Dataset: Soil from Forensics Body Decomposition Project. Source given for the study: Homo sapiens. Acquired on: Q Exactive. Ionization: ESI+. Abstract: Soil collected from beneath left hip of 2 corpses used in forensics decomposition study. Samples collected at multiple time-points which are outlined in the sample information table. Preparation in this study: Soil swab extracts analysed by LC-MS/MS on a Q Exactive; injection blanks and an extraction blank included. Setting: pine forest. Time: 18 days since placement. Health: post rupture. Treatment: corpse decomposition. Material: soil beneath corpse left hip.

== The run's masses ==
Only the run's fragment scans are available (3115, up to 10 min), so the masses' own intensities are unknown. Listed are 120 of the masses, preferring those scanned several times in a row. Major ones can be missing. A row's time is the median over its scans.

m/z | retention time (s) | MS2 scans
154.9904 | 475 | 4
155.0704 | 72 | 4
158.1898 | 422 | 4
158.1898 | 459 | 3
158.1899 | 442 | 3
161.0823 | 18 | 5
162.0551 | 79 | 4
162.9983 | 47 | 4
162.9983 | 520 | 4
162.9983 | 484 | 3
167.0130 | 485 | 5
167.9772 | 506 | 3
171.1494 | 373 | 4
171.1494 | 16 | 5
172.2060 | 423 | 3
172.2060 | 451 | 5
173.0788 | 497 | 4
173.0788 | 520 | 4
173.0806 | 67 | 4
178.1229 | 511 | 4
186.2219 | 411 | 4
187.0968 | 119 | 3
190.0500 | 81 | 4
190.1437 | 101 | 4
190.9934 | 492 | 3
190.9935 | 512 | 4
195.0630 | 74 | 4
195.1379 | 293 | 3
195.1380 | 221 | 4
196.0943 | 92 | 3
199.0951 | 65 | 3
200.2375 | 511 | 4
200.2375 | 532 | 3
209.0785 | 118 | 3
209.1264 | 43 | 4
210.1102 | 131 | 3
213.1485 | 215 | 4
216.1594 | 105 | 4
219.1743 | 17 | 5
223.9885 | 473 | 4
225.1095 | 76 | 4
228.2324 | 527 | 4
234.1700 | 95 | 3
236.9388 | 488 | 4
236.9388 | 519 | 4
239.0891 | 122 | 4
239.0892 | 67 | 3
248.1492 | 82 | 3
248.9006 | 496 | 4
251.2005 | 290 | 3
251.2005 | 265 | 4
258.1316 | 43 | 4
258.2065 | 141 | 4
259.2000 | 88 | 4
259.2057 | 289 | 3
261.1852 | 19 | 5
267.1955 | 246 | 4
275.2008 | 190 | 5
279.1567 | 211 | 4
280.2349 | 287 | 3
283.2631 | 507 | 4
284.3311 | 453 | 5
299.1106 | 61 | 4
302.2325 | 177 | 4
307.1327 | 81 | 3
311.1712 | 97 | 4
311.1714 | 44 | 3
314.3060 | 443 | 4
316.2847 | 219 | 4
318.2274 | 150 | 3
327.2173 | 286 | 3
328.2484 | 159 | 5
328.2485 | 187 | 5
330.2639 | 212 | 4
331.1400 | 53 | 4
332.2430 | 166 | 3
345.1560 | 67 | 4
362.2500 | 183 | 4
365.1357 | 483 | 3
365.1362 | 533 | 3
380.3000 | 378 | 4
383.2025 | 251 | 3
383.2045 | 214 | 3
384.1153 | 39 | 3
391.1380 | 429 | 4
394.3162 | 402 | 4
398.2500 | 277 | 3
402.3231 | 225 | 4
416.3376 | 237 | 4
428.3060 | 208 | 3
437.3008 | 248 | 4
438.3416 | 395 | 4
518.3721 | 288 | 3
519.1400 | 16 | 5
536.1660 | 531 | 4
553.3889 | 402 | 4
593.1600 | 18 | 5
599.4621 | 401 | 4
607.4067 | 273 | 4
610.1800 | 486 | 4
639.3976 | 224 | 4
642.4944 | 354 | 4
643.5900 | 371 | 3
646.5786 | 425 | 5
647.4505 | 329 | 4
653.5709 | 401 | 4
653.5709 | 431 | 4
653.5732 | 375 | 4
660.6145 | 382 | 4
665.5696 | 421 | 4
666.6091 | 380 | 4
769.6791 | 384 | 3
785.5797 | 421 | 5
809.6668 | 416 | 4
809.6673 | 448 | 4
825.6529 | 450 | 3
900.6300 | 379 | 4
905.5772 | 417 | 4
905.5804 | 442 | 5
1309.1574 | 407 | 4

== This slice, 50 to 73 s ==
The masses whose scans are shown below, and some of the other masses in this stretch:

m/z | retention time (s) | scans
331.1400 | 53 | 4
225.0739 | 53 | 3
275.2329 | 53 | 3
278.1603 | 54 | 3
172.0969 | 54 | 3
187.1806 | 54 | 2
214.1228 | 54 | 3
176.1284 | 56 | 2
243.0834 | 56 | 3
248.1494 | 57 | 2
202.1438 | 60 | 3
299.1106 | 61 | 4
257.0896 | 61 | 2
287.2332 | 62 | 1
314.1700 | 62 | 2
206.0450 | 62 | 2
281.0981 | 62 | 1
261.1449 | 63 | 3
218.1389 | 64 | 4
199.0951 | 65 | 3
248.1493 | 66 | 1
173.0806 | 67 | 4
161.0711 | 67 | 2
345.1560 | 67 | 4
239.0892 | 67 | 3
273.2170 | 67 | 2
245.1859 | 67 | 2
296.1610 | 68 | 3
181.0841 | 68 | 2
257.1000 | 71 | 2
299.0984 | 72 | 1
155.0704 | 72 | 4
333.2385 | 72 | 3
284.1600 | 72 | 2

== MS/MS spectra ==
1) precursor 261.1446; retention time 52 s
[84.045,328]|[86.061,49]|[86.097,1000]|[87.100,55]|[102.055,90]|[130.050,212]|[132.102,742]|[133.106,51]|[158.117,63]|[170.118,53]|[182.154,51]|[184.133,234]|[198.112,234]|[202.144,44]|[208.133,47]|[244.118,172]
Likely formula C11H20N2O5 ([M+H]+, ion C11H21N2O5+). Likely class: Carboxylic acids and derivatives.
Annotated peaks:
  244.118: C11H18NO5+ (loss of NH3)
  202.144: C10H20NO3+ (loss of CHNO2)
  198.112: C10H16NO3+ (loss of CH5NO2)
  184.133: C10H18NO2+ (loss of CH3NO3)
  170.118: C9H16NO2+ (loss of C2H5NO3)
  158.117: C8H16NO2+
  132.102: C6H14NO2+
  130.050: C5H8NO3+
  102.055: C4H8NO2+
  86.097: C5H12N+
  86.061: C4H8NO+
  84.045: C4H6NO+
Candidates for C11H20N2O5 [M+H]+, with the chance of each:
  0.31 gamma-Glutamylleucine, CC(C)CC(NC(=O)CCC(N)C(=O)O)C(=O)O
  0.16 gamma-Glu-Ile, CCC(C)C(NC(=O)CCC(N)C(=O)O)C(=O)O
  0.04 2-[[(4S)-4-amino-4-carboxybutanoyl]amino]hexanoic acid, CCCCC(NC(=O)CCC(N)C(=O)O)C(=O)O
  0.49 none of these

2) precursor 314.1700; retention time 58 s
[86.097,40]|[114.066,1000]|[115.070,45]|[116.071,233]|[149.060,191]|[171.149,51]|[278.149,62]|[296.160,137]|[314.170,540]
Neutral losses: H2O to 296.160. Formula candidates: C14H24N3O5+, score 0.74. Top candidate: [M+H]+ of C14H23N3O5. Under C14H24N3O5+: assigned product ions: 296.160 C14H22N3O4+, 278.149 C14H20N3O3+, 171.149 C9H19N2O+, 149.060 C9H9O2+, 114.066 C4H8N3O+, 86.097 C5H12N+.

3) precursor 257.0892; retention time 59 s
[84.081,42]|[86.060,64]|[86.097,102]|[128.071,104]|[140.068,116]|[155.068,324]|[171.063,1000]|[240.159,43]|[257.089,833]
Small ions: 128.071 C6H10NO2+, 86.097 C5H12N+, 86.060 C4H8NO+.

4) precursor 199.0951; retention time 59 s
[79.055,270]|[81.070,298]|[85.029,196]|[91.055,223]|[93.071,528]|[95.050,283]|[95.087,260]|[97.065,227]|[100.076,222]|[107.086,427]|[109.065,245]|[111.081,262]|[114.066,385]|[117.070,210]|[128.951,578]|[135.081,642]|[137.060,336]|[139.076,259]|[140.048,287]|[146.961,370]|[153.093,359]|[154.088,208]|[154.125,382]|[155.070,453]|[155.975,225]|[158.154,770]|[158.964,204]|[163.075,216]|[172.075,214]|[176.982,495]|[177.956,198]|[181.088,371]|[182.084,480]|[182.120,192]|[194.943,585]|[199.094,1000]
Neutral losses: 2 H2O to 163.075. Small ions: 135.081 C9H11O+, 114.066 C4H8N3O+, 111.081 C7H11O+, 109.065 C7H9O+, 107.086 C8H11+, 97.065 C6H9O+, 95.050 C6H7O+, 91.055 C7H7+, 81.070 C6H9+, 79.055 C6H7+. Possible markers: 91.055 (benzyl or tropylium).

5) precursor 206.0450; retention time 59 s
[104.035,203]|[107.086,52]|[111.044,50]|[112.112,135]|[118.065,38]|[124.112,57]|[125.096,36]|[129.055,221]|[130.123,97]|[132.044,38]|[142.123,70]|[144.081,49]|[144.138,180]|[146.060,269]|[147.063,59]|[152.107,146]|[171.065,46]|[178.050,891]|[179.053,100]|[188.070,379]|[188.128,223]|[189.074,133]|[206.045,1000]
Likely formula C10H7NO4 ([M+H]+, ion C10H8NO4+).

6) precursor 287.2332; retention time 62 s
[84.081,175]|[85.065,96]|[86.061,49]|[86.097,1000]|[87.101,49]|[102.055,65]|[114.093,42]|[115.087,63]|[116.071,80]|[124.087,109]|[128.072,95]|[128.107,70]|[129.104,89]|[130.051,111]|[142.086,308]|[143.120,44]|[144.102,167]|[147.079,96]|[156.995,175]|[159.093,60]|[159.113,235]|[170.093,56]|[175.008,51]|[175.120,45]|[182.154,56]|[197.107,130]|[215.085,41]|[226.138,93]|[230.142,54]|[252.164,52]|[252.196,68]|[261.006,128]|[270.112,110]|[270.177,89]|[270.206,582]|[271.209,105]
Likely formula C15H30N2O3 ([M+H]+, ion C15H31N2O3+).
Annotated peaks:
  270.206: C15H28NO3+ (loss of NH3)
  252.196: C15H26NO2+ (loss of H2O + NH3)
  182.154: C11H20NO+
  159.113: C7H15N2O2+
  144.102: C7H14NO2+
  142.086: C7H12NO2+
  128.107: C7H14NO+
  116.071: C5H10NO2+
  115.087: C5H11N2O+
  102.055: C4H8NO2+
  86.097: C5H12N+
  86.061: C4H8NO+
  85.065: C5H9O+
  84.081: C5H10N+

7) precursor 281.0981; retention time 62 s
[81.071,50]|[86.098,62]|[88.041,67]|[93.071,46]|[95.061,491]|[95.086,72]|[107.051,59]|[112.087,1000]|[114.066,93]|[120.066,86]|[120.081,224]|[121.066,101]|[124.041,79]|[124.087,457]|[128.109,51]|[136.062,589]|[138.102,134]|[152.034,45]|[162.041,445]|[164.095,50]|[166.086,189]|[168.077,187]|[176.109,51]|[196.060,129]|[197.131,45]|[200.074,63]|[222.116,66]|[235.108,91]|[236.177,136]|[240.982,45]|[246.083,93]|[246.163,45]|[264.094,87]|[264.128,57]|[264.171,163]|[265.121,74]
Small ions: 168.077 C7H10N3O2+, 136.062 C5H6N5+, 124.087 C6H10N3+, 120.066 C4H10NO3+, 114.066 C4H8N3O+, 112.087 C5H10N3+, 95.086 C7H11+. Possible markers: 136.062 (protonated adenine).

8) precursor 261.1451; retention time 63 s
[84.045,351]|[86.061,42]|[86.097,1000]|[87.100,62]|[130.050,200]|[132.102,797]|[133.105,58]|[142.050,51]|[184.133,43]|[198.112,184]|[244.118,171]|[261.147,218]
[M+H]+, C11H20N2O5, C(CC(C)C)(NC(=O)CCC(N)C(=O)O)C(=O)O, gamma-Glutamylleucine [level 2] Stereochemistry is not determined. Class: Organic acids and derivatives > Carboxylic acids and derivatives.
Annotated peaks:
  261.147: C11H21N2O5+ (precursor)
  244.118: C11H18NO5+ (loss of NH3)
  198.112: C10H16NO3+ (loss of CH5NO2)
  142.050: C6H8NO3+
  132.102: C6H14NO2+
  130.050: C5H8NO3+
  86.097: C5H12N+
  86.061: C4H8NO+
  84.045: C4H6NO+

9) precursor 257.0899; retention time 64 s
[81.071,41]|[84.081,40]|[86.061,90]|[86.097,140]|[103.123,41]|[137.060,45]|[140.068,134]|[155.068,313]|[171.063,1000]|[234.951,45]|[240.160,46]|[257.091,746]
Small ions: 86.097 C5H12N+, 86.061 C4H8NO+.

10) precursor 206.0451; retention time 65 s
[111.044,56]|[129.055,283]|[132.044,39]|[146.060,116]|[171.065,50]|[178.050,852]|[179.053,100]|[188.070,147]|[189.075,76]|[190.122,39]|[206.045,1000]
Likely xanthurenic acid, O=C(O)c1cc(O)c2cccc(O)c2n1 (C10H7NO4, [M+H]+). Likely class: Quinolines and derivatives.
Annotated peaks:
  206.045: C10H8NO4+ (precursor)
  178.050: C9H8NO3+ (loss of CO)
  132.044: C8H6NO+ (loss of C2H2O3)
Candidates for C10H7NO4 [M+H]+, with the chance of each:
  0.72 xanthurenic acid, O=C(O)c1cc(O)c2cccc(O)c2n1
  0.28 none of these

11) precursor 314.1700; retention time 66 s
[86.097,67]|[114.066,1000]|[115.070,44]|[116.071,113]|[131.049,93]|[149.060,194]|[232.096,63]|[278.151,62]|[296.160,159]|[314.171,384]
Neutral losses: H2O to 296.160. Formula candidates: C14H24N3O5+, score 0.74. Top candidate: [M+H]+ of C14H23N3O5. Under C14H24N3O5+: assigned product ions: 296.160 C14H22N3O4+, 278.151 C14H20N3O3+, 232.096 C13H14NO3+, 149.060 C9H9O2+, 131.049 C9H7O+, 114.066 C4H8N3O+, 86.097 C5H12N+.

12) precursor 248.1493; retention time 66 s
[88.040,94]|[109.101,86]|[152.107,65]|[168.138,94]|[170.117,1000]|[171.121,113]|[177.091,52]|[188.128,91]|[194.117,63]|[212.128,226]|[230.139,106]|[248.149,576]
Likely formula C11H21NO5 ([M+H]+, ion C11H22NO5+). Likely class: Carboxylic acids and derivatives.
Annotated peaks:
  248.149: C11H22NO5+ (precursor)
  230.139: C11H20NO4+ (loss of H2O)
  212.128: C11H18NO3+ (loss of 2 H2O)
  194.117: C11H16NO2+ (loss of 3 H2O)
  188.128: C9H18NO3+ (loss of C2H4O2)
  177.091: C11H13O2+
  170.117: C9H16NO2+ (loss of C2H6O3)
  168.138: C10H18NO+ (loss of CH4O4)
  152.107: C9H14NO+
  109.101: C8H13+
  88.040: C3H6NO2+

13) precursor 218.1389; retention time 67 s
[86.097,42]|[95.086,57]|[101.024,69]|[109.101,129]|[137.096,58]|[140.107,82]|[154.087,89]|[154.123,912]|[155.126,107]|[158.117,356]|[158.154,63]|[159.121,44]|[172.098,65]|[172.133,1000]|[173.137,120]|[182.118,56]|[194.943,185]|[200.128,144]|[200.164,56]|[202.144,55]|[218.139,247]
Ion formula C10H20NO4+; adduct and structure open. Likely class: Carboxylic acids and derivatives.
Annotated peaks:
  218.139: C10H20NO4+ (precursor)
  200.128: C10H18NO3+ (loss of H2O)
  182.118: C10H16NO2+ (loss of 2 H2O)
  172.133: C9H18NO2+ (loss of CH2O2)
  172.098: C8H14NO3+ (loss of C2H6O)
  158.117: C8H16NO2+ (loss of C2H4O2)
  154.123: C9H16NO+ (loss of CH2O2 + H2O)
  154.087: C8H12NO2+
  140.107: C8H14NO+ (loss of C2H6O3)
  137.096: C9H13O+
  109.101: C8H13+
  101.024: C4H5O3+
  95.086: C7H11+
  86.097: C5H12N+

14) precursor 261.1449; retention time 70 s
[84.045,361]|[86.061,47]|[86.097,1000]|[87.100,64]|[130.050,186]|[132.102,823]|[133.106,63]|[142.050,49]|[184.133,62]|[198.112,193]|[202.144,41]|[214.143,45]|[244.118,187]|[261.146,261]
C11H20N2O5, seen as [M+H]+. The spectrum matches gamma-Glutamylleucine, C(CC(C)C)(NC(=O)CCC(N)C(=O)O)C(=O)O (MSI level 2). Regioisomers cannot be ruled out by MS2. (Organic acids and derivatives > Carboxylic acids and derivatives).
Annotated peaks:
  261.146: C11H21N2O5+ (precursor)
  244.118: C11H18NO5+ (loss of NH3)
  198.112: C10H16NO3+ (loss of CH5NO2)
  142.050: C6H8NO3+
  132.102: C6H14NO2+
  130.050: C5H8NO3+
  86.097: C5H12N+
  86.061: C4H8NO+
  84.045: C4H6NO+

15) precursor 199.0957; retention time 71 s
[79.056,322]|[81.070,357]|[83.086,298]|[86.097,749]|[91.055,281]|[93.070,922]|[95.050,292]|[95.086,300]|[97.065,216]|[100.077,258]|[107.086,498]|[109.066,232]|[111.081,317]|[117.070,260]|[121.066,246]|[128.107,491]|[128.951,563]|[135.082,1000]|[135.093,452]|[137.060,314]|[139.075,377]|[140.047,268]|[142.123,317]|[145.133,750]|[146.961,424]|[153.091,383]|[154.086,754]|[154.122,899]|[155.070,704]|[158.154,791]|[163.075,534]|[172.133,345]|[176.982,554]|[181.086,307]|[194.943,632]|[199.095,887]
Neutral losses: H2O to 181.086, 2 H2O to 163.075, CH2O2 to 153.091, C2H4O2 to 139.075. Small ions: 155.070 C8H11O3+, 111.081 C7H11O+, 107.086 C8H11+, 97.065 C6H9O+, 95.086 C7H11+, 95.050 C6H7O+, 93.070 C7H9+, 91.055 C7H7+, 83.086 C6H11+, 81.070 C6H9+. Possible markers: 91.055 (benzyl or tropylium).

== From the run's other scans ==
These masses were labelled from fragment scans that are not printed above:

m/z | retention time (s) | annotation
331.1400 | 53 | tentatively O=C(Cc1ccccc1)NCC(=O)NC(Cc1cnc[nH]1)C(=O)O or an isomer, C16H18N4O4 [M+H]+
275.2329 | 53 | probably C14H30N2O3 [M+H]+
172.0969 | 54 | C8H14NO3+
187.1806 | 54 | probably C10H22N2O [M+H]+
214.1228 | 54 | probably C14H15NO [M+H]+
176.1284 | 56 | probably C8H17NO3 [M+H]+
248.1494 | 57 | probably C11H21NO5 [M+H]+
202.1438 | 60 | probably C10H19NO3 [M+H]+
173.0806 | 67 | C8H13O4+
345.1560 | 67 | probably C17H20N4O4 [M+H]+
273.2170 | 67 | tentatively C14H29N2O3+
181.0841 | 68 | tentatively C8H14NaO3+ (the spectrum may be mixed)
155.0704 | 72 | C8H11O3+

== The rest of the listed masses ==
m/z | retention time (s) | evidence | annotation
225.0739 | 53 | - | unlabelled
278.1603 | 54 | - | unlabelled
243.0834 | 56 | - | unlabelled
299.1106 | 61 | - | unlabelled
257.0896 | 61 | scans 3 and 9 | unlabelled
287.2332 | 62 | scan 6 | probably C15H30N2O3 [M+H]+
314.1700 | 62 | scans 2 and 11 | unlabelled
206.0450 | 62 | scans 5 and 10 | likely xanthurenic acid, C10H7NO4 [M+H]+
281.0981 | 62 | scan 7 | unlabelled
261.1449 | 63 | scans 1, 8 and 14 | putatively gamma-Glutamylleucine or an isomer, C11H20N2O5 [M+H]+
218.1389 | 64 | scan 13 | C10H20NO4+
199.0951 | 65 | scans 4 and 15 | unlabelled
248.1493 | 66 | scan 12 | probably C11H21NO5 [M+H]+
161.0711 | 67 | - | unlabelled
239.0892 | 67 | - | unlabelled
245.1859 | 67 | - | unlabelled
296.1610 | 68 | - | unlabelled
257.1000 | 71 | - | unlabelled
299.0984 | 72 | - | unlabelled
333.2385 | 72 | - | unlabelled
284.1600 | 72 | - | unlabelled